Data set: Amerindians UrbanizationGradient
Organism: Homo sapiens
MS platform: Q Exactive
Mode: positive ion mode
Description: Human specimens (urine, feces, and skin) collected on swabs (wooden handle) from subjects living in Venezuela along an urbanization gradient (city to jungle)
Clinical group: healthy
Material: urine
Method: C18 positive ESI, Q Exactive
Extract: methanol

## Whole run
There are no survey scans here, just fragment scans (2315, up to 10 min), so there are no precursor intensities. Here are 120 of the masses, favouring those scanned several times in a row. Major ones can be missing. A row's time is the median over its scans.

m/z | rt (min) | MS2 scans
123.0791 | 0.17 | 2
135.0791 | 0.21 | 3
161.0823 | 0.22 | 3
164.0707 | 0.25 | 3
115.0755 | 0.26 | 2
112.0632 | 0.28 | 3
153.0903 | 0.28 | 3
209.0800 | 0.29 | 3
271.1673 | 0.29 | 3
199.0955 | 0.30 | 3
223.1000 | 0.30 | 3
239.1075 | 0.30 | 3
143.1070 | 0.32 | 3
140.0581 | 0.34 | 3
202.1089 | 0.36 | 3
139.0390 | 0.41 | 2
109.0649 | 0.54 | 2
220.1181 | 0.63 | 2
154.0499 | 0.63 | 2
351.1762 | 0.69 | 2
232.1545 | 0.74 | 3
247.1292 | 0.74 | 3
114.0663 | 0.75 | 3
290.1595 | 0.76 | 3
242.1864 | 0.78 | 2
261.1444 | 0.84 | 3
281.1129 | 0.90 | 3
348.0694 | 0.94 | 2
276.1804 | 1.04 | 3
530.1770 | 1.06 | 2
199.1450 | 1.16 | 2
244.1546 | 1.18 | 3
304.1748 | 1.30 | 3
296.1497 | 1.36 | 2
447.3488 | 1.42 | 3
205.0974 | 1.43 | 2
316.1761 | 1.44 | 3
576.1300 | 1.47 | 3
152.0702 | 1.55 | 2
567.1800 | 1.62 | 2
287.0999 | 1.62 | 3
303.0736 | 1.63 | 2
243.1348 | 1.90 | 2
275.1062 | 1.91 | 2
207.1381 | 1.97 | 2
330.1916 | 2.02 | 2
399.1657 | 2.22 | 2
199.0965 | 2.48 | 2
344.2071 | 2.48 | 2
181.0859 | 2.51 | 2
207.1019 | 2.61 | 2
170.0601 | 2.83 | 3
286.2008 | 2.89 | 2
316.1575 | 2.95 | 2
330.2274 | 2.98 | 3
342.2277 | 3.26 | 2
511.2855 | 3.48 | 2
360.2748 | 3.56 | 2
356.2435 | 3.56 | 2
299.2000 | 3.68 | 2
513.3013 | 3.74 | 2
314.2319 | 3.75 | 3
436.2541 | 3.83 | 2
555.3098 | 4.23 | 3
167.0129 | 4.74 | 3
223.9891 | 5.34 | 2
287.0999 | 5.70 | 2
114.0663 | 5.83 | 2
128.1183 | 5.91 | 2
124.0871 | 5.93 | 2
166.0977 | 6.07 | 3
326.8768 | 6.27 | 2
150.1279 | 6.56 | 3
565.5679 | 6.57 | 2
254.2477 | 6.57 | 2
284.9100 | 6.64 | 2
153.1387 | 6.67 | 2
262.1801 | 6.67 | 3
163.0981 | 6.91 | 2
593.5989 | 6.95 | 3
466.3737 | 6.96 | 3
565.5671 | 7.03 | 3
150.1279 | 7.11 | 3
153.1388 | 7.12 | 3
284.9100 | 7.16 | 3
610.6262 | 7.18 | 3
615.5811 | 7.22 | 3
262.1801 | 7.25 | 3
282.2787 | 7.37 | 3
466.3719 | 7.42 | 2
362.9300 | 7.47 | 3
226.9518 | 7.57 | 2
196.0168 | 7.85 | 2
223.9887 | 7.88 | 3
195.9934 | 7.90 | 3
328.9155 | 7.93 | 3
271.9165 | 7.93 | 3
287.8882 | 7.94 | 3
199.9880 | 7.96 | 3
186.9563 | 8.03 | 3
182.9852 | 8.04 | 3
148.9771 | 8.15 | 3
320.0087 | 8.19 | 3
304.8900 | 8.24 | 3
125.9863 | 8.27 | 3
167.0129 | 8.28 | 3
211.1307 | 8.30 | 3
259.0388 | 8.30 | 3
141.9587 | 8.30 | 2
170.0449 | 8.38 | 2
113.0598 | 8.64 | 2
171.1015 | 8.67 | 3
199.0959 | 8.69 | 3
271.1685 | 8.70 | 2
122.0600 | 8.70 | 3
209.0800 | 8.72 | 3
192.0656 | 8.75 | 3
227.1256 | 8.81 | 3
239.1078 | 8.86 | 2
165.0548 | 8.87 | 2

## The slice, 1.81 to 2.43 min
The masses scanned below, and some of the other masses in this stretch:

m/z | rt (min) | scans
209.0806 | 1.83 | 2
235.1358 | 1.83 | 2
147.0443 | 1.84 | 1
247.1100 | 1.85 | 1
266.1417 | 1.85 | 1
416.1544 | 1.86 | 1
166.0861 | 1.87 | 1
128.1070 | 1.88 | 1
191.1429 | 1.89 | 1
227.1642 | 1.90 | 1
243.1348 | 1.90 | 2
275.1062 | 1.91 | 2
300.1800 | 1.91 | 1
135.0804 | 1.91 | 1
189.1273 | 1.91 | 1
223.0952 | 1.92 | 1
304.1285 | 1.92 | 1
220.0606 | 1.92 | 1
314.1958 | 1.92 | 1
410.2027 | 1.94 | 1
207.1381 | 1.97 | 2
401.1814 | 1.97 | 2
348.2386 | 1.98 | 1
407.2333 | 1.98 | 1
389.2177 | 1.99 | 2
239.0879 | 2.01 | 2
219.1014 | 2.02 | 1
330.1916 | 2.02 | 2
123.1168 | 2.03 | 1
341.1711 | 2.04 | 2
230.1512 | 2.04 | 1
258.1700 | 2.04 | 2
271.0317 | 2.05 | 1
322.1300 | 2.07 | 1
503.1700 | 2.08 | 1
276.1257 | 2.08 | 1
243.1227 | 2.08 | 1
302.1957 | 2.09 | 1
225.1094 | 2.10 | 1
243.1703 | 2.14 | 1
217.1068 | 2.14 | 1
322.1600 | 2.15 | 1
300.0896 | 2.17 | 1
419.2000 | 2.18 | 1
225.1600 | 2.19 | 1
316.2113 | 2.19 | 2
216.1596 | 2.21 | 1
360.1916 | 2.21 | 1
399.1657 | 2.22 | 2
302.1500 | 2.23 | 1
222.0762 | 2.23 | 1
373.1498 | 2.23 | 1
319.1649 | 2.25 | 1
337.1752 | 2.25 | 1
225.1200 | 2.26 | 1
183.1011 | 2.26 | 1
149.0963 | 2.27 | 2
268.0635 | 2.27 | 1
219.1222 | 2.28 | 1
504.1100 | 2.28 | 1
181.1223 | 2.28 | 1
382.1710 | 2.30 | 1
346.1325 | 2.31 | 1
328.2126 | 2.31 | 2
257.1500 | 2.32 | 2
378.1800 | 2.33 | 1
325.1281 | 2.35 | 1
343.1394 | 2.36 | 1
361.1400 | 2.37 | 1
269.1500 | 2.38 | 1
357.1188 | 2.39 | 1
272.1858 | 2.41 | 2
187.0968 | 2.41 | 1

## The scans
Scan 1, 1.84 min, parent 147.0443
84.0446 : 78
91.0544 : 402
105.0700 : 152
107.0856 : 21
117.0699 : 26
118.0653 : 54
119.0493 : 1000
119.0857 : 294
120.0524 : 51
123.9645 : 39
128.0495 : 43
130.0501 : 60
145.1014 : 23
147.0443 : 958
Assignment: The ion is C9H7O2+.
Annotated peaks:
- m/z 147.0443 precursor
- m/z 119.0493 C8H7O+ loss of CO
- m/z 91.0544 C7H7+ loss of C2O2

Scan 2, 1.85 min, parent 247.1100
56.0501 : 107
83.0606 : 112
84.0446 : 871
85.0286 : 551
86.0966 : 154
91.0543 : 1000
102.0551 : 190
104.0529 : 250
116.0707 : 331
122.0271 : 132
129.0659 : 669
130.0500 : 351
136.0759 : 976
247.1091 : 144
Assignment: Ion C13H15N2O3+, likely [M+H]+ of C13H14N2O3; structure open.
Annotated peaks:
- m/z 247.1091 precursor
- m/z 136.0759 C8H10NO+
- m/z 130.0500 C5H8NO3+
- m/z 129.0659 C5H9N2O2+
- m/z 116.0707 C5H10NO2+
- m/z 102.0551 C4H8NO2+
- m/z 91.0543 C7H7+
- m/z 85.0286 C4H5O2+
- m/z 84.0446 C4H6NO+
- m/z 83.0606 C4H7N2+
- m/z 56.0501 C3H6N+
Structure candidates, most likely first:
- Phenylacetylglutamine, NC(=O)CCC(NC(=O)Cc1ccccc1)C(=O)O as [M+H-H2O]+ 0.08
- Antineoplaston A10, O=C1CCC(NC(=O)Cc2ccccc2)C(=O)N1 as [M+H]+ 0.05
- something else 0.87

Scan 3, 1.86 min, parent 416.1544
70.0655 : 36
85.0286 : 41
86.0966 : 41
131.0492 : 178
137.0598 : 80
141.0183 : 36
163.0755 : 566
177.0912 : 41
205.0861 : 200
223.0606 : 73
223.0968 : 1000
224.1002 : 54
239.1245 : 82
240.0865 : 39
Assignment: Ion C18H26NO10+, likely [M+NH4]+ of C18H22O10; structure open. Likely class: Organooxygen compounds.
Annotated peaks:
- m/z 223.0968 C12H15O4+
- m/z 223.0606 C11H11O5+
- m/z 205.0861 C12H13O3+
- m/z 177.0912 C11H13O2+
- m/z 163.0755 C10H11O2+
- m/z 137.0598 C8H9O2+
- m/z 131.0492 C9H7O+
- m/z 85.0286 C4H5O2+
Structure candidates for C18H22O10 [M+NH4]+, most likely first:
- COc1cc(CC2CCC(=O)O2)ccc1OC1OC(C(=O)O)C(O)C(O)C1O 0.25
- COc1ccc(CC2CCC(=O)O2)cc1OC1OC(C(=O)O)C(O)C(O)C1O 0.07
- something else 0.68

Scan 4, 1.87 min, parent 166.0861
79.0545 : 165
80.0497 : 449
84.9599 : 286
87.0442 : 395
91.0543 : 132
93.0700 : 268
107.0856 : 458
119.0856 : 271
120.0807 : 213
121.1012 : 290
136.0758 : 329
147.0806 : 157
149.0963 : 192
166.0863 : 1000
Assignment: The ion is C9H12NO2+.
Annotated peaks:
- m/z 166.0863 precursor
- m/z 136.0758 C8H10NO+ loss of CH2O
- m/z 120.0807 C8H10N+ loss of CH2O2
- m/z 107.0856 C8H11+ loss of CHNO2
- m/z 93.0700 C7H9+ loss of C2H3NO2
- m/z 91.0543 C7H7+ loss of C2H5NO2
- m/z 87.0442 C4H7O2+ loss of C5H5N
- m/z 80.0497 C5H6N+ loss of C4H6O2
- m/z 79.0545 C6H7+ loss of C3H5NO2

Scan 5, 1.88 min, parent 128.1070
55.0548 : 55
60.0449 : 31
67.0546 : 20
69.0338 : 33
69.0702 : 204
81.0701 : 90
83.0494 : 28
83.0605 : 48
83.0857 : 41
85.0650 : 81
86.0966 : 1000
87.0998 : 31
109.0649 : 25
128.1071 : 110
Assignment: The ion is C7H14NO+.
Annotated peaks:
- m/z 128.1071 precursor
- m/z 86.0966 C5H12N+ loss of C2H2O
- m/z 85.0650 C5H9O+ loss of C2H5N
- m/z 83.0857 C6H11+ loss of CH3NO
- m/z 81.0701 C6H9+ loss of CH5NO
- m/z 69.0702 C5H9+ loss of C2H5NO
- m/z 55.0548 C4H7+ loss of C3H7NO
Structure candidates, most likely first:
- 3-Amino-5-methylhexanoic acid, CC(C)CC(N)CC(=O)O as [M+H-H2O]+ 0.24
- 4-butylazetidin-2-one, CCCCC1CC(=O)N1 as [M+H]+ 0.05
- 3-Amino-4-methylhexanoic acid, CCC(C)C(N)CC(=O)O as [M+H-H2O]+ 0.04
- 4-(2-methylpropyl)azetidin-2-one, CC(C)CC1CC(=O)N1 as [M+H]+ 0.03
- something else 0.64

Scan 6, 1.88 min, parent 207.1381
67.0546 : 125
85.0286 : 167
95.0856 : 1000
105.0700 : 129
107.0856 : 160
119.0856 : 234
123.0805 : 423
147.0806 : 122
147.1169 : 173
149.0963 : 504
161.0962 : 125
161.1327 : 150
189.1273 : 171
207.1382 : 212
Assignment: The ion is C13H19O2+.
Annotated peaks:
- m/z 207.1382 precursor
- m/z 189.1273 C13H17O+ loss of H2O
- m/z 161.1327 C12H17+ loss of CH2O2
- m/z 161.0962 C11H13O+ loss of C2H6O
- m/z 149.0963 C10H13O+ loss of C3H6O
- m/z 147.1169 C11H15+ loss of C2H4O2
- m/z 147.0806 C10H11O+ loss of C3H8O
- m/z 123.0805 C8H11O+ loss of C5H8O
- m/z 119.0856 C9H11+ loss of C4H8O2
- m/z 107.0856 C8H11+
- m/z 105.0700 C8H9+
- m/z 95.0856 C7H11+
- m/z 85.0286 C4H5O2+
- m/z 67.0546 C5H7+

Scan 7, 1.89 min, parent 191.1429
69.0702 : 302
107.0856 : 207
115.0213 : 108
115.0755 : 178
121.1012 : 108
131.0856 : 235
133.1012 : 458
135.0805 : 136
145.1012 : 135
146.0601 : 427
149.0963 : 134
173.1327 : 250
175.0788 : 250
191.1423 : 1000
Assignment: The ion is C13H19O+.
Annotated peaks:
- m/z 191.1423 precursor
- m/z 173.1327 C13H17+ loss of H2O
- m/z 149.0963 C10H13O+ loss of C3H6
- m/z 145.1012 C11H13+ loss of C2H6O
- m/z 135.0805 C9H11O+ loss of C4H8
- m/z 133.1012 C10H13+ loss of C3H6O
- m/z 131.0856 C10H11+ loss of C3H8O
- m/z 121.1012 C9H13+ loss of C4H6O
- m/z 107.0856 C8H11+ loss of C5H8O
- m/z 69.0702 C5H9+

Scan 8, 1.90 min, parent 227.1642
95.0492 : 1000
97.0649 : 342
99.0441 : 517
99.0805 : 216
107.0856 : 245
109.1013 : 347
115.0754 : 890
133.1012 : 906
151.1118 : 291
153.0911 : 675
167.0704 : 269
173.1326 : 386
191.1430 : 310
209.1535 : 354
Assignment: The ion is C13H23O3+.
Annotated peaks:
- m/z 209.1535 C13H21O2+ loss of H2O
- m/z 191.1430 C13H19O+ loss of 2 H2O
- m/z 173.1326 C13H17+ loss of 3 H2O
- m/z 153.0911 C9H13O2+ loss of C4H10O
- m/z 151.1118 C10H15O+ loss of C3H8O2
- m/z 133.1012 C10H13+
- m/z 115.0754 C6H11O2+
- m/z 109.1013 C8H13+
- m/z 107.0856 C8H11+
- m/z 99.0805 C6H11O+
- m/z 99.0441 C5H7O2+
- m/z 97.0649 C6H9O+
- m/z 95.0492 C6H7O+

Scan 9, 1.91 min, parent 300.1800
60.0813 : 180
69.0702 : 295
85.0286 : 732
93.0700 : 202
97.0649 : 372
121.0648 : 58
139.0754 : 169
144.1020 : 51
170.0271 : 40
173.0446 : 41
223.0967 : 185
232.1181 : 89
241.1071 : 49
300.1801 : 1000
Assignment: Level 3: CAR 8:2;O | C15H25NO5 | [M+H]+. Only the carbons, unsaturation and extra oxygens of the chain are known.
Annotated peaks:
- m/z 300.1801 precursor
- m/z 241.1071 C12H17O5+ loss of C3H9N
- m/z 232.1181 C10H18NO5+ loss of C5H8
- m/z 223.0967 C12H15O4+
- m/z 173.0446 C7H9O5+
- m/z 144.1020 C7H14NO2+
- m/z 139.0754 C8H11O2+
- m/z 121.0648 C8H9O+
- m/z 97.0649 C6H9O+
- m/z 93.0700 C7H9+
- m/z 85.0286 C4H5O2+
- m/z 69.0702 C5H9+
- m/z 60.0813 C3H10N+

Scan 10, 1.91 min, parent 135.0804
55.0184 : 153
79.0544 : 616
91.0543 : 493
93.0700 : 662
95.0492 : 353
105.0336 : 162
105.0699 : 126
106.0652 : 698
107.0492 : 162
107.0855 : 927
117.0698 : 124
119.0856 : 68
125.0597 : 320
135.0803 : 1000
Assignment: The ion is C9H11O+.
Annotated peaks:
- m/z 135.0803 precursor
- m/z 117.0698 C9H9+ loss of H2O
- m/z 107.0855 C8H11+ loss of CO
- m/z 107.0492 C7H7O+ loss of C2H4
- m/z 105.0699 C8H9+ loss of CH2O
- m/z 105.0336 C7H5O+ loss of C2H6
- m/z 95.0492 C6H7O+ loss of C3H4
- m/z 93.0700 C7H9+ loss of C2H2O
- m/z 91.0543 C7H7+ loss of C2H4O
- m/z 79.0544 C6H7+ loss of C3H4O
- m/z 55.0184 C3H3O+ loss of C6H8

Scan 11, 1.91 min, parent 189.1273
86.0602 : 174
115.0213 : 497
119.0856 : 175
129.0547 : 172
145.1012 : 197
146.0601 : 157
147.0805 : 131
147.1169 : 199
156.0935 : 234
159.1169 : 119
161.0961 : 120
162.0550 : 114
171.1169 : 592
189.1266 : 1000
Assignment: The ion is C13H17O+.
Annotated peaks:
- m/z 189.1266 precursor
- m/z 171.1169 C13H15+ loss of H2O
- m/z 161.0961 C11H13O+ loss of C2H4
- m/z 159.1169 C12H15+ loss of CH2O
- m/z 156.0935 C12H12+•
- m/z 147.1169 C11H15+ loss of C2H2O
- m/z 147.0805 C10H11O+ loss of C3H6
- m/z 145.1012 C11H13+ loss of C2H4O
- m/z 119.0856 C9H11+ loss of C4H6O

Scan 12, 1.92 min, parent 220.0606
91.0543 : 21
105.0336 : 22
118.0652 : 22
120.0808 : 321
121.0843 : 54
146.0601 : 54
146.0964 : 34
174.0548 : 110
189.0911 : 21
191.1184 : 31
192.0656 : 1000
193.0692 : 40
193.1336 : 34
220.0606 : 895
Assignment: Ion C11H10NO4+, likely [M+H]+ of C11H9NO4; structure open. Likely class: Quinolines and derivatives.
Annotated peaks:
- m/z 220.0606 precursor
- m/z 192.0656 C10H10NO3+ loss of CO
- m/z 174.0548 C10H8NO2+ loss of CH2O2
- m/z 146.0601 C9H8NO+ loss of C2H2O3
- m/z 120.0808 C8H10N+ loss of C3O4
Structure candidates for C11H9NO4 [M+H]+, most likely first:
- 4-hydroxy-8-methoxyquinoline-2-carboxylic acid, COc1cccc2c(O)cc(C(=O)O)nc12 0.21
- 3-hydroxy-1-methyl-4-oxoquinoline-2-carboxylic acid, Cn1c(C(=O)O)c(O)c(=O)c2ccccc21 0.03
- something else 0.76

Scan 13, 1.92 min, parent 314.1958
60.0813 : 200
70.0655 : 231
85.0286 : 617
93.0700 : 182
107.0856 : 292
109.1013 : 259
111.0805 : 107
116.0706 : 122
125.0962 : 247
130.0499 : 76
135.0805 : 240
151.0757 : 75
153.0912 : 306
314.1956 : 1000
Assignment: [M+H]+ of CAR 9:2;O, C16H27NO5 (rule-based lipid annotation). Only the carbons, unsaturation and extra oxygens of the chain are known.
Annotated peaks:
- m/z 314.1956 precursor
- m/z 153.0912 C9H13O2+
- m/z 151.0757 C9H11O2+
- m/z 135.0805 C9H11O+
- m/z 130.0499 C5H8NO3+
- m/z 125.0962 C8H13O+
- m/z 116.0706 C5H10NO2+
- m/z 111.0805 C7H11O+
- m/z 109.1013 C8H13+
- m/z 107.0856 C8H11+
- m/z 93.0700 C7H9+
- m/z 85.0286 C4H5O2+
- m/z 70.0655 C4H8N+
- m/z 60.0813 C3H10N+

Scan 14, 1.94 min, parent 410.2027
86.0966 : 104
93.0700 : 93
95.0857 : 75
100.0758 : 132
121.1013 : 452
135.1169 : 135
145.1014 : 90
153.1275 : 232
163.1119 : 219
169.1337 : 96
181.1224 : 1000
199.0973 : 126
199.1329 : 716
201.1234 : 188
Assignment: Best ion formula, uncertain: C17H32NO10+.
Annotated peaks:
- m/z 199.1329 C11H19O3+
- m/z 199.0973 C10H15O4+
- m/z 181.1224 C11H17O2+
- m/z 163.1119 C11H15O+
- m/z 153.1275 C10H17O+
- m/z 145.1014 C11H13+
- m/z 135.1169 C10H15+
- m/z 121.1013 C9H13+
- m/z 95.0857 C7H11+
- m/z 93.0700 C7H9+

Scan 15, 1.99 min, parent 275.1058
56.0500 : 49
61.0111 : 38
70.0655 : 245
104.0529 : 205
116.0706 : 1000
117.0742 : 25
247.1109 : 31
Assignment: Ion C11H19N2O4S+, likely [M+H]+ of C11H18N2O4S; structure open. Likely class: Carboxylic acids and derivatives.
Annotated peaks:
- m/z 116.0706 C5H10NO2+
- m/z 104.0529 C4H10NS+
- m/z 70.0655 C4H8N+
- m/z 56.0500 C3H6N+
Structure candidates for C11H18N2O4S [M+H]+, most likely first:
- CSCCC(NC=O)C(=O)N1CCCC1C(=O)O (in silico) 0.23
- something else 0.77

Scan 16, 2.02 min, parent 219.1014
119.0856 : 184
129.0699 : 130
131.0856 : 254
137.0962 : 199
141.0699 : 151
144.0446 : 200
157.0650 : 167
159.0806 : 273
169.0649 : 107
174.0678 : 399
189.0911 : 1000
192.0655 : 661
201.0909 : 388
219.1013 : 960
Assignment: The ion is C13H15O3+.
Annotated peaks:
- m/z 219.1013 precursor
- m/z 201.0909 C13H13O2+ loss of H2O
- m/z 189.0911 C12H13O2+ loss of CH2O
- m/z 174.0678 C11H10O2+•
- m/z 169.0649 C12H9O+
- m/z 159.0806 C11H11O+ loss of C2H4O2
- m/z 157.0650 C11H9O+ loss of C2H6O2
- m/z 141.0699 C11H9+ loss of C2H6O3
- m/z 137.0962 C9H13O+ loss of C4H2O2
- m/z 131.0856 C10H11+ loss of C3H4O3
- m/z 129.0699 C10H9+ loss of C3H6O3
- m/z 119.0856 C9H11+

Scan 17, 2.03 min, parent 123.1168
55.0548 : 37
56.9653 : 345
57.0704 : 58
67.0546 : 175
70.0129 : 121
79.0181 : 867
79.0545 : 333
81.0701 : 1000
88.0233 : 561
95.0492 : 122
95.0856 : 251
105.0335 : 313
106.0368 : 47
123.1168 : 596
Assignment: Best ion formula, uncertain: C9H15+.

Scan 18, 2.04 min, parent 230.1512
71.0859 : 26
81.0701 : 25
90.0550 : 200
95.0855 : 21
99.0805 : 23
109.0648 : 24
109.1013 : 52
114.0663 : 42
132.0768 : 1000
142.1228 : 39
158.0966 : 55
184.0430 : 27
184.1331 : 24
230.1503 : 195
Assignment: Ion C10H20N3O3+, likely [M+H]+ of C10H19N3O3; structure open.
Annotated peaks:
- m/z 230.1503 precursor
- m/z 132.0768 C4H10N3O2+ loss of C6H10O
- m/z 114.0663 C4H8N3O+
- m/z 109.1013 C8H13+
- m/z 90.0550 C3H8NO2+

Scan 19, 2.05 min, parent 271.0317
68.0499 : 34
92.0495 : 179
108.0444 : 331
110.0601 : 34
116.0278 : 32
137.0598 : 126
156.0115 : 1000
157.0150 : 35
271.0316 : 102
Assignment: [M+H]+, C9H10N4O2S2, Cc1nnc(NS(=O)(=O)c2ccc(N)cc2)s1, sulfamethizole [level 2] No standard was run, so an isomer is possible. Compound class: Benzene and substituted derivatives.
Annotated peaks:
- m/z 271.0316 precursor
- m/z 156.0115 C6H6NO2S+ (*S(=O)(=O)c1ccc(N)cc1)
- m/z 116.0278 C3H6N3S+
- m/z 110.0601 C6H8NO+
- m/z 108.0444 C6H6NO+
- m/z 92.0495 C6H6N+ (*c1ccc(N)cc1)

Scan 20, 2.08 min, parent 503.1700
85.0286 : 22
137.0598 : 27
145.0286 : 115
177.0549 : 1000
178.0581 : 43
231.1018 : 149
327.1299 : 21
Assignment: Candidate ion formulas, none certain: C21H31N2O10S+, score 0.08. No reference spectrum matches.

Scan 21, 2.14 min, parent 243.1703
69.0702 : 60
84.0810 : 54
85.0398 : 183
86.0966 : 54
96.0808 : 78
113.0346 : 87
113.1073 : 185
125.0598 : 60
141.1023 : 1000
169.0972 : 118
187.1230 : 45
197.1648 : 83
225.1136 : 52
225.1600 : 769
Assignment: The ion is C12H23N2O3+.
Annotated peaks:
- m/z 225.1600 C12H21N2O2+ loss of H2O
- m/z 197.1648 C11H21N2O+ loss of CH2O2
- m/z 169.0972 C8H13N2O2+ loss of C4H10O
- m/z 141.1023 C7H13N2O+
- m/z 125.0598 C7H9O2+
- m/z 113.1073 C6H13N2+
- m/z 113.0346 C4H5N2O2+
- m/z 96.0808 C6H10N+
- m/z 86.0966 C5H12N+
- m/z 85.0398 C3H5N2O+
- m/z 84.0810 C5H10N+
- m/z 69.0702 C5H9+

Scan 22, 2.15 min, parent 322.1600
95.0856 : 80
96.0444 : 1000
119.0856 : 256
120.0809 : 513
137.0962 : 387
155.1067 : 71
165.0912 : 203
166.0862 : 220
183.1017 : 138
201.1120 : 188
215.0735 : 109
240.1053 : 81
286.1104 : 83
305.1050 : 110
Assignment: By mass alone: 155.1067 C9H15O2+, 137.0962 C9H13O+, 120.0809 C8H10N+, 119.0856 C9H11+, 96.0444 C5H6NO+, 95.0856 C7H11+. Possible markers: 120.0809 (phenylalanine immonium). Candidate ion formulas, none certain: C12H24N3O7+, score 0.08. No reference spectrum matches.

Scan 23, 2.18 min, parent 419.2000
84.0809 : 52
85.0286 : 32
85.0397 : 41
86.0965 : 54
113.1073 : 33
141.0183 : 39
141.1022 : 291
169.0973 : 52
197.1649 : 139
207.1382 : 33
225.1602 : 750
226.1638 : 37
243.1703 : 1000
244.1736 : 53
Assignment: Ion C18H31N2O9+, likely [M+H]+ of C18H30N2O9; structure open.
Annotated peaks:
- m/z 243.1703 C12H23N2O3+
- m/z 225.1602 C12H21N2O2+
- m/z 197.1649 C11H21N2O+
- m/z 169.0973 C8H13N2O2+
- m/z 141.1022 C7H13N2O+
- m/z 86.0965 C5H12N+
- m/z 85.0397 C3H5N2O+
- m/z 84.0809 C5H10N+

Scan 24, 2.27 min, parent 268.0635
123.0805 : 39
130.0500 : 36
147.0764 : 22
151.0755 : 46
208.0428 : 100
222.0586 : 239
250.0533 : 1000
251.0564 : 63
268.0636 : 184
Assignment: Ion C12H14NO4S+, likely [M+H]+ of C12H13NO4S; structure open.
Annotated peaks:
- m/z 268.0636 precursor
- m/z 250.0533 C12H12NO3S+ loss of H2O
- m/z 222.0586 C11H12NO2S+ loss of CH2O2
- m/z 208.0428 C10H10NO2S+ loss of C2H4O2
- m/z 151.0755 C9H11O2+

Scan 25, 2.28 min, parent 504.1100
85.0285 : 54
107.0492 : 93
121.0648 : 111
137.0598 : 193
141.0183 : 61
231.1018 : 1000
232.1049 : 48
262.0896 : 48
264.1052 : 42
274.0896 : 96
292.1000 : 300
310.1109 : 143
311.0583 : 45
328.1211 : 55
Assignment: By mass alone: 121.0648 C8H9O+, 107.0492 C7H7O+, 85.0285 C4H5O2+. No confident formula. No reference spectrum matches.

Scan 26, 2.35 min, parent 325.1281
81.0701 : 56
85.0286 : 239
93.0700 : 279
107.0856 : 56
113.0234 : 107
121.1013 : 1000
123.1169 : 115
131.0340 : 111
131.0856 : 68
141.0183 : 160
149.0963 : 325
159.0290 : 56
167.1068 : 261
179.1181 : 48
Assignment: The ion is C16H21O7+.
Annotated peaks:
- m/z 167.1068 C10H15O2+
- m/z 159.0290 C6H7O5+
- m/z 149.0963 C10H13O+
- m/z 141.0183 C6H5O4+
- m/z 131.0856 C10H11+
- m/z 131.0340 C5H7O4+
- m/z 123.1169 C9H15+
- m/z 121.1013 C9H13+
- m/z 113.0234 C5H5O3+
- m/z 107.0856 C8H11+
- m/z 93.0700 C7H9+
- m/z 85.0286 C4H5O2+
- m/z 81.0701 C6H9+

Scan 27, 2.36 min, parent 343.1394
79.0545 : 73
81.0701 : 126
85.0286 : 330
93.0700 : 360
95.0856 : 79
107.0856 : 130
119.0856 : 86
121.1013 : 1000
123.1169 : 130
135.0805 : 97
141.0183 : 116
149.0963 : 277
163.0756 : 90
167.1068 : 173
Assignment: The ion is C16H23O8+.
Annotated peaks:
- m/z 167.1068 C10H15O2+
- m/z 163.0756 C10H11O2+
- m/z 149.0963 C10H13O+
- m/z 141.0183 C6H5O4+
- m/z 135.0805 C9H11O+
- m/z 123.1169 C9H15+
- m/z 121.1013 C9H13+
- m/z 119.0856 C9H11+
- m/z 107.0856 C8H11+
- m/z 95.0856 C7H11+
- m/z 93.0700 C7H9+
- m/z 85.0286 C4H5O2+
- m/z 81.0701 C6H9+
- m/z 79.0545 C6H7+

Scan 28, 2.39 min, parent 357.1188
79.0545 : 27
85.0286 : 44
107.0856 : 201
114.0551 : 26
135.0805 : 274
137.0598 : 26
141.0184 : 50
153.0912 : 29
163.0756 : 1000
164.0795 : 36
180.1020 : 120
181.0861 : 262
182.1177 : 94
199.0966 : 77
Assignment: Best ion formula, uncertain: C16H21O9+. Another ion of the same compound would help confirm this.
Annotated peaks:
- m/z 199.0966 C10H15O4+
- m/z 181.0861 C10H13O3+
- m/z 163.0756 C10H11O2+
- m/z 141.0184 C6H5O4+
- m/z 135.0805 C9H11O+
- m/z 107.0856 C8H11+
- m/z 85.0286 C4H5O2+

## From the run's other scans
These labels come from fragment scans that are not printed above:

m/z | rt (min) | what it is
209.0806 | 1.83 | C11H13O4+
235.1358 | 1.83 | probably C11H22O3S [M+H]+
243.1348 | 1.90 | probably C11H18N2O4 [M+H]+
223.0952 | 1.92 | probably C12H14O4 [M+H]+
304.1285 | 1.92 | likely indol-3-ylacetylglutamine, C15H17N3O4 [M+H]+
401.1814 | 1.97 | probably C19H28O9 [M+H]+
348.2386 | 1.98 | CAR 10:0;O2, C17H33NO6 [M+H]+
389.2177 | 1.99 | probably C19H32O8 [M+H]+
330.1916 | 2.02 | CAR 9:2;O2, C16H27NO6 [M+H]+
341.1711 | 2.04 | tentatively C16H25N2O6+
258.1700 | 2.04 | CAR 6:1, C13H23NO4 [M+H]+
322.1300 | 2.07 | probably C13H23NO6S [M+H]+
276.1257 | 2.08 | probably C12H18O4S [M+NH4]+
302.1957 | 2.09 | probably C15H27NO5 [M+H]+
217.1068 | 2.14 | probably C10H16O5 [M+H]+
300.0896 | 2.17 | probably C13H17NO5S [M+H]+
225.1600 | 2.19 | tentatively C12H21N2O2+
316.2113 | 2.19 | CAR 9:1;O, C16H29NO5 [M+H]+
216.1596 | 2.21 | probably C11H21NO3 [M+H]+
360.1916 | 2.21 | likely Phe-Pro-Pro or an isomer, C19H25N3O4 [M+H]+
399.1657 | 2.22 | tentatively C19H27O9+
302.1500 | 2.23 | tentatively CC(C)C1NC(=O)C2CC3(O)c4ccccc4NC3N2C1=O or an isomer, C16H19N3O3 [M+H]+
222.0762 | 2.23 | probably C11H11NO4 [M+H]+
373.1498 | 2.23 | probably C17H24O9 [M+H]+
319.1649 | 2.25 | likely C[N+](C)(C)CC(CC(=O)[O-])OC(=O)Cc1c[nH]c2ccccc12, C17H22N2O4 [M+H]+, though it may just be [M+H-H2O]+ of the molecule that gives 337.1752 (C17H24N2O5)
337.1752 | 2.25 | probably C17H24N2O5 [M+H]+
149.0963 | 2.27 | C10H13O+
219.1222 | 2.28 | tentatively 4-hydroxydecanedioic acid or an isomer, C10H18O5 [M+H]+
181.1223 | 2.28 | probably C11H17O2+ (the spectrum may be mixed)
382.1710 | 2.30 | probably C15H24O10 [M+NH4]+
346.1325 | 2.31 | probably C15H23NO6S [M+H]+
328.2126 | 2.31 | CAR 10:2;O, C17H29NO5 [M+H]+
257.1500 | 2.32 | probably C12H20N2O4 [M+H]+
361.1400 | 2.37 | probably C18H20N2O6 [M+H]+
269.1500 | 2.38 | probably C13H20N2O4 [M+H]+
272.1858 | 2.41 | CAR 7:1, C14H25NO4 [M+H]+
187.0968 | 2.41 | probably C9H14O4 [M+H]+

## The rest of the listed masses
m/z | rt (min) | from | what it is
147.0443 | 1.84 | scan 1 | C9H7O2+
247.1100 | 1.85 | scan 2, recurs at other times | probably C13H14N2O3 [M+H]+ (perhaps background, or a peak's tail)
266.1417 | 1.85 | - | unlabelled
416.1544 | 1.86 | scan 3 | probably C18H22O10 [M+NH4]+
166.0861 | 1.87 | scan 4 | C9H12NO2+
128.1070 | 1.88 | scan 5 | C7H14NO+
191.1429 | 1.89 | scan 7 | C13H19O+
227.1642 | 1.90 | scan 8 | C13H23O3+
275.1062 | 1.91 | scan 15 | probably C11H18N2O4S [M+H]+
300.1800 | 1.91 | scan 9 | CAR 8:2;O, C15H25NO5 [M+H]+
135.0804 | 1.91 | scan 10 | C9H11O+
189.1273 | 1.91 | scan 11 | C13H17O+
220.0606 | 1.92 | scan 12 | probably C11H9NO4 [M+H]+
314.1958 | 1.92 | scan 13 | CAR 9:2;O, C16H27NO5 [M+H]+
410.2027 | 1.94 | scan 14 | tentatively C17H32NO10+
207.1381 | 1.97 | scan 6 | C13H19O2+
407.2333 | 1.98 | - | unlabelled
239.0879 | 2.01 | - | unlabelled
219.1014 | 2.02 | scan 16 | C13H15O3+
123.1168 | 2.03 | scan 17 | tentatively C9H15+
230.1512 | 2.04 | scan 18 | probably C10H19N3O3 [M+H]+
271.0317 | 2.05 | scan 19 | putatively sulfamethizole, C9H10N4O2S2 [M+H]+, often an added standard
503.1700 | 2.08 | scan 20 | unlabelled
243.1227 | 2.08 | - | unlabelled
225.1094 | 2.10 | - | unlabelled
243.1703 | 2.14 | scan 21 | C12H23N2O3+
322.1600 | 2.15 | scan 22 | unlabelled
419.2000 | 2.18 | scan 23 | probably C18H30N2O9 [M+H]+
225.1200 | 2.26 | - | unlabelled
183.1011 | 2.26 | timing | probably [M+H-2H2O]+ of the molecule that gives 219.1222 (tentatively 4-hydroxydecanedioic acid or an isomer)
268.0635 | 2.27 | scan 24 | probably C12H13NO4S [M+H]+
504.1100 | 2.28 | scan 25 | unlabelled
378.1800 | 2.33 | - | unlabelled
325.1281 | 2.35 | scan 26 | C16H21O7+
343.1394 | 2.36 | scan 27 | C16H23O8+
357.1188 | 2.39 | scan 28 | tentatively C16H21O9+

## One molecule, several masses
- At 2.28 min, 2 masses probably come from one molecule, tentatively 4-hydroxydecanedioic acid or an isomer (C10H18O5): 219.1222 [M+H]+ and 183.1011 [M+H-2H2O]+.